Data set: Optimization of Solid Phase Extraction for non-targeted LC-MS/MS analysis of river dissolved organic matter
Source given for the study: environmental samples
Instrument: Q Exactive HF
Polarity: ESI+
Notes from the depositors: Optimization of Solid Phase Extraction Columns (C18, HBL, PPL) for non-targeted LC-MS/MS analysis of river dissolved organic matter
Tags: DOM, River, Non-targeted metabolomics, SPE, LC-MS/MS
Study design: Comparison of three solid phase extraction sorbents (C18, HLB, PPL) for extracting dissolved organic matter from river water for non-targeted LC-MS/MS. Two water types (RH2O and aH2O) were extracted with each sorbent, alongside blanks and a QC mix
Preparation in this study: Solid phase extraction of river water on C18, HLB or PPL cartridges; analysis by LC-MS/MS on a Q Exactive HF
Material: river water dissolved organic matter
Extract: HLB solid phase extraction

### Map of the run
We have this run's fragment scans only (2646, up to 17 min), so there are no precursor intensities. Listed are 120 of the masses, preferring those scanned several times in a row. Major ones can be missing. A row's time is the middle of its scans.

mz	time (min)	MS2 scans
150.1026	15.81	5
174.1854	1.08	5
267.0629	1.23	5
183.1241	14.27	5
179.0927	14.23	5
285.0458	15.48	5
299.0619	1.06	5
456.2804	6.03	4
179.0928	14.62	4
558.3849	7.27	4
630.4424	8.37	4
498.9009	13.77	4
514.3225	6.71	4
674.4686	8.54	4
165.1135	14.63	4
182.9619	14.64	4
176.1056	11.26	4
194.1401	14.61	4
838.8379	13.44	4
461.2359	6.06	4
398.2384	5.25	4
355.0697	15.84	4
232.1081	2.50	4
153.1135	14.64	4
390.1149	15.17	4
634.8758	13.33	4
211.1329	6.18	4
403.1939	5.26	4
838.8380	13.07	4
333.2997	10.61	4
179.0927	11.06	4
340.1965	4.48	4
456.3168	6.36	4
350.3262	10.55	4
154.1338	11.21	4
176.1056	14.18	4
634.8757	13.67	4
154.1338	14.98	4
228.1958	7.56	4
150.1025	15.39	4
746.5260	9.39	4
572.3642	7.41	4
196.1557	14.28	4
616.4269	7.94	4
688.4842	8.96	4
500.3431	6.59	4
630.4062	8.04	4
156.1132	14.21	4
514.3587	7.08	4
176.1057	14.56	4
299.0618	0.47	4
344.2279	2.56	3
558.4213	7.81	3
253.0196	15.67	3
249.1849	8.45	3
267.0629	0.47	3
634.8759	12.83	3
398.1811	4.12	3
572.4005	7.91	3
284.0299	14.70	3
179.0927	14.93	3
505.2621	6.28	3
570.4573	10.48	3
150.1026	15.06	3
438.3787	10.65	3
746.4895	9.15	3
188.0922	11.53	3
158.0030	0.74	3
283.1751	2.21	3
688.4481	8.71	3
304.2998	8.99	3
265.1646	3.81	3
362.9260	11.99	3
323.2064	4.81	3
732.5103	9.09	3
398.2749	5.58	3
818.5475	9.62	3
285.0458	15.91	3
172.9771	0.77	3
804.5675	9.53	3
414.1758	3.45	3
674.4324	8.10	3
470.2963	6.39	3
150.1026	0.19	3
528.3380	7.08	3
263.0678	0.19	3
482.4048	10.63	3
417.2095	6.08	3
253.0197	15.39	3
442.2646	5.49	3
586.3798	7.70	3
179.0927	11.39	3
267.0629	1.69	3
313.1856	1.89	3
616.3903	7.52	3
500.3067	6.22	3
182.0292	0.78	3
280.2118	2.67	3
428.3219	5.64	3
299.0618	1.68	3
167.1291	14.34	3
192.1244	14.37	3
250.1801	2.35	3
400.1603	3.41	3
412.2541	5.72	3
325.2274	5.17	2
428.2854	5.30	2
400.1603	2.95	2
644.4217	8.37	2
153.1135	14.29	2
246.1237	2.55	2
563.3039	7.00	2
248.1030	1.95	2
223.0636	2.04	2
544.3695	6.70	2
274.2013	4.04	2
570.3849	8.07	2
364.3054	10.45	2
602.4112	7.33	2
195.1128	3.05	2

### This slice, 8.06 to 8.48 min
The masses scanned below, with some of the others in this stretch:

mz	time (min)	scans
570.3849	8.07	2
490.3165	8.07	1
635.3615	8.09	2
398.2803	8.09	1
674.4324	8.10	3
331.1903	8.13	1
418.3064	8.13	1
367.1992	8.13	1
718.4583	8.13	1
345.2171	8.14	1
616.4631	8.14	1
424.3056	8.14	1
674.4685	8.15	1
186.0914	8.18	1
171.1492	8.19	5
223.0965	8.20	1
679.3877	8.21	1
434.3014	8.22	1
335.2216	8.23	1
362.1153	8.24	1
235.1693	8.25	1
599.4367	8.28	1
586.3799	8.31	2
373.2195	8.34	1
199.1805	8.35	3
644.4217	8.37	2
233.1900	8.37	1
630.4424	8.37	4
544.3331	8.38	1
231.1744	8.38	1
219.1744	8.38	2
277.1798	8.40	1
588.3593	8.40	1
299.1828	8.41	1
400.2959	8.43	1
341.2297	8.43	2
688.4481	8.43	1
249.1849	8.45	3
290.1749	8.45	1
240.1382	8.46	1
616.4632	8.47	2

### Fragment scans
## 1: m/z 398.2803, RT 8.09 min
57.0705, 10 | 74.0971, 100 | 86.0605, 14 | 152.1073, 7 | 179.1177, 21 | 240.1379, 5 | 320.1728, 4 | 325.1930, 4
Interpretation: Tentative composition C24H36N3O2+. (p = 0.71).
Annotated peaks: 57.0705 C4H9+; 74.0971 C4H12N+; 86.0605 C4H8NO+; 152.1073 C9H14NO+; 179.1177 C10H15N2O+; 240.1379 C16H18NO+

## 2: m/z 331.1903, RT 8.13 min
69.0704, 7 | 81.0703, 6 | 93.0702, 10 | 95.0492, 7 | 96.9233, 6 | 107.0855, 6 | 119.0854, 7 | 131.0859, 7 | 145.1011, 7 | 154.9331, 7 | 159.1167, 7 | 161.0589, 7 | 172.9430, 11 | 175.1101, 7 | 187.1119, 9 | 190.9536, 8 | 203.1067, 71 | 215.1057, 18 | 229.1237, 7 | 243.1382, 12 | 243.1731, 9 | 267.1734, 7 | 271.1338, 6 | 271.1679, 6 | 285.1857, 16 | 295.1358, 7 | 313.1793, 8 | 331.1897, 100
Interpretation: Ion C20H27O4+, likely [M+H]+ of C20H26O4; structure open. (p = 0.83).
Annotated peaks: 69.0704 C5H9+; 81.0703 C6H9+; 93.0702 C7H9+; 95.0492 C6H7O+; 107.0855 C8H11+; 119.0854 C9H11+; 131.0859 C10H11+; 145.1011 C11H13+; 159.1167 C12H15+; 187.1119 C13H15O+; 203.1067 C13H15O2+; 243.1382 C16H19O2+; 271.1338 C17H19O3+; 285.1857 C19H25O2+; 313.1793 C20H25O3+; 331.1897 C20H27O4+ (precursor)

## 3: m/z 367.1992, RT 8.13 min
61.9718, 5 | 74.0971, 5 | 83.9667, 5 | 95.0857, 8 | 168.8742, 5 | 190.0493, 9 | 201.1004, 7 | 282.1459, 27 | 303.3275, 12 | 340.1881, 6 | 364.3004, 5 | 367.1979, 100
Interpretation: Precursor loses HCN to 340.1881. By mass alone: 95.0857 C7H11+. Formula: undetermined. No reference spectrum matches.

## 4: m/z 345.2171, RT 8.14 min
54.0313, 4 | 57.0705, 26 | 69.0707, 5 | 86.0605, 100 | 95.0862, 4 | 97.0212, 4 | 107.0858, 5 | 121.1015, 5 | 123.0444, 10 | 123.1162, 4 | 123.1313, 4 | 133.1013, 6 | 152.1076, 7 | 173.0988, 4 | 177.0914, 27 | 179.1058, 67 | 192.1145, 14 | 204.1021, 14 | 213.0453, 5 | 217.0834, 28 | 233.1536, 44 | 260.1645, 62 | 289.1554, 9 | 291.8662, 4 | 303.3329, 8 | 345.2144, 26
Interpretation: Tentative composition C20H29N2O3+. (p = 0.57).
Annotated peaks: 57.0705 C4H9+; 69.0707 C5H9+; 86.0605 C4H8NO+; 107.0858 C8H11+; 121.1015 C9H13+; 123.0444 C7H7O2+; 123.1162 C9H15+; 133.1013 C10H13+; 152.1076 C9H14NO+; 177.0914 C11H13O2+; 192.1145 C12H16O2+•; 204.1021 C12H14NO2+; 233.1536 C15H21O2+; 260.1645 C16H22NO2+; 289.1554 C16H21N2O3+; 345.2144 C20H29N2O3+ (precursor)

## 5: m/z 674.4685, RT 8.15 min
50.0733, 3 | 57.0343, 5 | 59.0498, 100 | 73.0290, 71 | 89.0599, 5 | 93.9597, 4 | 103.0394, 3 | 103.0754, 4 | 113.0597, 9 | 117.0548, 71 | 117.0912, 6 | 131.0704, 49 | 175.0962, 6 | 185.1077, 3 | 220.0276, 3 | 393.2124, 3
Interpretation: Ion C32H68NO13+, likely [M+NH4]+ of C32H64O13; structure open. (p = 0.75).
Annotated peaks: 57.0343 C3H5O+; 59.0498 C3H7O+; 73.0290 C3H5O2+; 89.0599 C4H9O2+; 113.0597 C6H9O2+; 117.0548 C5H9O3+; 117.0912 C6H13O2+; 131.0704 C6H11O3+; 175.0962 C8H15O4+

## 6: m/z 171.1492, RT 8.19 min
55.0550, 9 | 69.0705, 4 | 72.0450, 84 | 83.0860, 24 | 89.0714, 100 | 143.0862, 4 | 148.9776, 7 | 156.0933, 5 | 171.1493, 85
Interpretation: Ion C9H19N2O+, likely [M+H]+ of C9H18N2O; structure open. (p = 0.90).
Chance of each structure for C9H18N2O [M+H]+: 3-Cyclohexyl-1,1-dimethylurea, CN(C)C(=O)NC1CCCCC1, p=0.24; other, p=0.76
Annotated peaks: 55.0550 C4H7+; 69.0705 C5H9+; 72.0450 C3H6NO+; 83.0860 C6H11+; 89.0714 C3H9N2O+; 171.1493 C9H19N2O+ (precursor)

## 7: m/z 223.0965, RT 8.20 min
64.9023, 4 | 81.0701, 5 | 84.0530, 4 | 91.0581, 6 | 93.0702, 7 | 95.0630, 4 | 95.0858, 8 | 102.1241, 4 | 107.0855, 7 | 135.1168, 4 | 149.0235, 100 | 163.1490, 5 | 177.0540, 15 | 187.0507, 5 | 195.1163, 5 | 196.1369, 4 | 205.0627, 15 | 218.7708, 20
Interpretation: [M+H]+ of C12H14O4, probably Diethyl phthalate, CCOC(=O)c1ccccc1C(=O)OCC. A better scan would help confirm this. (p = 0.73).
Chance of each structure for C12H14O4 [M+H]+: Diethyl phthalate, CCOC(=O)c1ccccc1C(=O)OCC, p=0.73; Monobutyl phthalate, CCCCOC(=O)c1ccccc1C(=O)O, p=0.03; other, p=0.24
Annotated peaks: 81.0701 C6H9+; 93.0702 C7H9+; 95.0858 C7H11+; 107.0855 C8H11+; 135.1168 C10H15+; 149.0235 C8H5O3+; 177.0540 C10H9O3+

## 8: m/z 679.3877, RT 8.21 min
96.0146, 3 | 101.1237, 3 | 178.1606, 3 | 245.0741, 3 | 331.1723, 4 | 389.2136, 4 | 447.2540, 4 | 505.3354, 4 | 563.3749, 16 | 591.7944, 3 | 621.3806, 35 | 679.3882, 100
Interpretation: Tentative composition C31H60NaO14+. This ion alone may not settle the call.

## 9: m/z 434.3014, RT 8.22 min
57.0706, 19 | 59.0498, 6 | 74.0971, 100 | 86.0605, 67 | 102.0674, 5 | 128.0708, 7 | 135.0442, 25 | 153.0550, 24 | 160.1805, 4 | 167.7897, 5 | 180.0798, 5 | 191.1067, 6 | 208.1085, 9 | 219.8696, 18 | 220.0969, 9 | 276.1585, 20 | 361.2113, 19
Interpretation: By mass alone: 153.0550 C8H9O3+, 128.0708 C6H10NO2+, 86.0605 C4H8NO+. Formula: undetermined. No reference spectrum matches.

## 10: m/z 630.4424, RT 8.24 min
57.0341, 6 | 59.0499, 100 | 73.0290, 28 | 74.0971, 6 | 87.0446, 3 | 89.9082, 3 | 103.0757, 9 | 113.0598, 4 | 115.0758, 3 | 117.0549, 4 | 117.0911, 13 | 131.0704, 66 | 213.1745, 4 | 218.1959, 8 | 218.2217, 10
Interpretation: Ion C30H64NO12+, likely [M+NH4]+ of C30H60O12; structure open. (p = 0.92).
Chance of each structure for C30H60O12 [M+NH4]+: CC(O)COC(C)COC(C)COC(C)COC(C)COC(C)COC(C)COC(C)COC(C)COC(C)C(=O)O (in silico), p=0.11; CC(O)COC(C)COC(C)COC(C)COC(C)COC(C)COC(C)COC(C)COC(C)COCCC(=O)O, p=0.04; other, p=0.85
Annotated peaks: 57.0341 C3H5O+; 59.0499 C3H7O+; 73.0290 C3H5O2+; 103.0757 C5H11O2+; 117.0911 C6H13O2+; 131.0704 C6H11O3+

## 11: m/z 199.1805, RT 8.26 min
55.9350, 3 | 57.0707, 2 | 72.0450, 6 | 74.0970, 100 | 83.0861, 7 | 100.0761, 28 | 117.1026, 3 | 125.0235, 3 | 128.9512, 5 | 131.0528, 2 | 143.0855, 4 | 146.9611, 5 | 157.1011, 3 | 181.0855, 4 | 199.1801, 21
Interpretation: Ion C11H23N2O+, likely [M+H]+ of C11H22N2O; structure open. (p = 0.93). Likely class: Organic carbonic acids and derivatives.
Chance of each structure for C11H22N2O [M+H]+: 3-cyclohexyl-1,1-diethylurea, CCN(CC)C(=O)NC1CCCCC1, p=0.20; other, p=0.80
Annotated peaks: 72.0450 C3H6NO+; 74.0970 C4H12N+; 83.0861 C6H11+; 100.0761 C5H10NO+; 199.1801 C11H23N2O+ (precursor)

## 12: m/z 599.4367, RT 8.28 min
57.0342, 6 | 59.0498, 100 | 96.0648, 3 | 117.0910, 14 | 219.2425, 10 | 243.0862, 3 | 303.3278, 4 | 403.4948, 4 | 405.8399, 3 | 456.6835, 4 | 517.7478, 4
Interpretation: Likely PPG (10), CC(O)COC(C)COC(C)COC(C)COC(C)COC(C)COC(C)COC(C)COC(C)COC(C)CO or a close isomer (C30H62O11, [M+H]+). (p = 0.82). Likely class: Organooxygen compounds.
Chance of each structure for C30H62O11 [M+H]+: PPG (10), CC(O)COC(C)COC(C)COC(C)COC(C)COC(C)COC(C)COC(C)COC(C)COC(C)CO, p=0.44; CC(O)COC(C)COC(C)COC(C)COC(C)COCC(C)OCC(C)OCC(C)OCC(C)OCC(C)O, p=0.11; other, p=0.45
Annotated peaks: 57.0342 C3H5O+; 59.0498 C3H7O+; 117.0910 C6H13O2+

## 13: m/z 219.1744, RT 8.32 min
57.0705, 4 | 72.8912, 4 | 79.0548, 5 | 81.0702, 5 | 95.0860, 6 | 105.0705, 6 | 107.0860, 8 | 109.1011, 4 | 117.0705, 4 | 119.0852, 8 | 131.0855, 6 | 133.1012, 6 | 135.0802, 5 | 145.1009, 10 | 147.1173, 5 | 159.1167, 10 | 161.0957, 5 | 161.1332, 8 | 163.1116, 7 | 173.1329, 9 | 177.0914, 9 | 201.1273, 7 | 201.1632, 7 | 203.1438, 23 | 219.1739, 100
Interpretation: Ion formula C15H23O+; adduct and structure open. (p = 1.00).
Annotated peaks: 57.0705 C4H9+; 79.0548 C6H7+; 81.0702 C6H9+; 95.0860 C7H11+; 105.0705 C8H9+; 107.0860 C8H11+; 109.1011 C8H13+; 117.0705 C9H9+; 119.0852 C9H11+; 131.0855 C10H11+; 133.1012 C10H13+; 135.0802 C9H11O+; 145.1009 C11H13+; 147.1173 C11H15+; 159.1167 C12H15+; 161.0957 C11H13O+; 161.1332 C12H17+; 163.1116 C11H15O+; 173.1329 C13H17+; 201.1632 C15H21+; 203.1438 C14H19O+; 219.1739 C15H23O+ (precursor)

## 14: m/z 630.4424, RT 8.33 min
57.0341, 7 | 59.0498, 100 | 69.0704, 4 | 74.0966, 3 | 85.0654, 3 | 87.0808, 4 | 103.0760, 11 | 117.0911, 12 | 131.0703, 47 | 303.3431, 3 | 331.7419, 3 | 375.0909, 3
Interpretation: Ion C30H64NO12+, likely [M+NH4]+ of C30H60O12; structure open. (p = 0.93).
Chance of each structure for C30H60O12 [M+NH4]+: CC(O)COC(C)COC(C)COC(C)COC(C)COC(C)COC(C)COC(C)COC(C)COC(C)C(=O)O (in silico), p=0.11; CC(O)COC(C)COC(C)COC(C)COC(C)COC(C)COC(C)COC(C)COC(C)COCCC(=O)O, p=0.04; other, p=0.85
Annotated peaks: 57.0341 C3H5O+; 59.0498 C3H7O+; 69.0704 C5H9+; 87.0808 C5H11O+; 103.0760 C5H11O2+; 117.0911 C6H13O2+; 131.0703 C6H11O3+

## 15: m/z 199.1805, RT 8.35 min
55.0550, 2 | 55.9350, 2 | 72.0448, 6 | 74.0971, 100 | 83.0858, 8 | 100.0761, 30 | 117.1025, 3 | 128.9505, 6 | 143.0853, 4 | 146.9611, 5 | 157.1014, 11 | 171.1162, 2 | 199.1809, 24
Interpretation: Ion C11H23N2O+, likely [M+H]+ of C11H22N2O; structure open. (p = 0.94). Likely class: Organic carbonic acids and derivatives.
Chance of each structure for C11H22N2O [M+H]+: 3-cyclohexyl-1,1-diethylurea, CCN(CC)C(=O)NC1CCCCC1, p=0.20; other, p=0.80
Annotated peaks: 72.0448 C3H6NO+; 74.0971 C4H12N+; 83.0858 C6H11+; 100.0761 C5H10NO+; 199.1809 C11H23N2O+ (precursor)

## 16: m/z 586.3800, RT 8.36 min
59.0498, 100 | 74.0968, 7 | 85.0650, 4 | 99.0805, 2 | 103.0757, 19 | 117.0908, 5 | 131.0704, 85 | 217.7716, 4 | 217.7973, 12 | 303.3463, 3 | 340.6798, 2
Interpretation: Ion C27H56NO12+, likely [M+NH4]+ of C27H52O12; structure open. (p = 0.94).
Annotated peaks: 59.0498 C3H7O+; 103.0757 C5H11O2+; 117.0908 C6H13O2+; 131.0704 C6H11O3+

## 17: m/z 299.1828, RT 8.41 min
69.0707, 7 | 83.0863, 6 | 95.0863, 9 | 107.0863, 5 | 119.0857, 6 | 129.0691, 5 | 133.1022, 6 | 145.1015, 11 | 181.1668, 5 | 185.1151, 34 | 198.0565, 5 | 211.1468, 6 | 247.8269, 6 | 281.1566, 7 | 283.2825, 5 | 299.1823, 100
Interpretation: By mass alone: 145.1015 C11H13+, 119.0857 C9H11+. Formula: undetermined. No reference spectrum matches.

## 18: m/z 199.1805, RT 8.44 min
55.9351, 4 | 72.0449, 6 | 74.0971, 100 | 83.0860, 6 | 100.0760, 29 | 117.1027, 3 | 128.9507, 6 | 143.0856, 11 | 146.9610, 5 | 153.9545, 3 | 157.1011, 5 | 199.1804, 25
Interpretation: Ion C11H23N2O+, likely [M+H]+ of C11H22N2O; structure open. (p = 0.93). Likely class: Organic carbonic acids and derivatives.
Chance of each structure for C11H22N2O [M+H]+: 3-cyclohexyl-1,1-diethylurea, CCN(CC)C(=O)NC1CCCCC1, p=0.20; other, p=0.80
Annotated peaks: 72.0449 C3H6NO+; 74.0971 C4H12N+; 83.0860 C6H11+; 100.0760 C5H10NO+; 199.1804 C11H23N2O+ (precursor)

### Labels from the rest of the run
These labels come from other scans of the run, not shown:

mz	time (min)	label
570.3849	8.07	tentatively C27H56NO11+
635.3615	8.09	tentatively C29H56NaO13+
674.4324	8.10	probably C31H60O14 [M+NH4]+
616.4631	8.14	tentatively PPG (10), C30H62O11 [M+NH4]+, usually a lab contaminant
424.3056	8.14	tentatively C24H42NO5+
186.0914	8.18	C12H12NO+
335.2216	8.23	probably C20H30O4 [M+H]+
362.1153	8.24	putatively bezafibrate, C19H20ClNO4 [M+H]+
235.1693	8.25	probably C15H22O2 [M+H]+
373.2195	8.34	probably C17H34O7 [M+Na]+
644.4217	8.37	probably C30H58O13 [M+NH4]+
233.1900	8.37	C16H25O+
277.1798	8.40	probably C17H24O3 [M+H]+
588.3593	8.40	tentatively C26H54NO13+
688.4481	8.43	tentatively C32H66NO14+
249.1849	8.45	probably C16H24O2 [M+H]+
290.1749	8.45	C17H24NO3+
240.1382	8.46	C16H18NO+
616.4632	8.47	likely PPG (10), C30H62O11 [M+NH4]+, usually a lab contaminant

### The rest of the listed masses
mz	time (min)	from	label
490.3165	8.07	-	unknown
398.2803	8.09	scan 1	tentatively C24H36N3O2+
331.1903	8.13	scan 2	probably C20H26O4 [M+H]+
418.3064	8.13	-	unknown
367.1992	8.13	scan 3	unknown
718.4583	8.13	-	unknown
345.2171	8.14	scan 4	tentatively C20H29N2O3+
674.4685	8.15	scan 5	probably C32H64O13 [M+NH4]+
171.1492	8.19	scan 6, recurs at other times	probably C9H18N2O [M+H]+ (perhaps background, or a peak's tail)
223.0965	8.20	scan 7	likely Diethyl phthalate, C12H14O4 [M+H]+, usually a lab contaminant
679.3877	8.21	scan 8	tentatively C31H60NaO14+
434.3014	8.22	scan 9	unknown
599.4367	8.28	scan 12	likely PPG (10) or an isomer, C30H62O11 [M+H]+, usually a lab contaminant
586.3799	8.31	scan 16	probably C27H52O12 [M+NH4]+
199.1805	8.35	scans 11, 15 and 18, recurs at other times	probably C11H22N2O [M+H]+ (perhaps background, or a peak's tail)
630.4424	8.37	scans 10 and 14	probably C30H60O12 [M+NH4]+
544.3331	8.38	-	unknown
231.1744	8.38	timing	probably [M+H-H2O]+ of the molecule that gives 249.1849 (C16H24O2)
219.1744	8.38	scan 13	C15H23O+
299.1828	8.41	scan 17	unknown
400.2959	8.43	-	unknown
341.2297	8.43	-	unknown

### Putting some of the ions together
- At 8.45 min, 2 masses probably come from one molecule, C16H24O2: 249.1849 [M+H]+ and 231.1744 [M+H-H2O]+.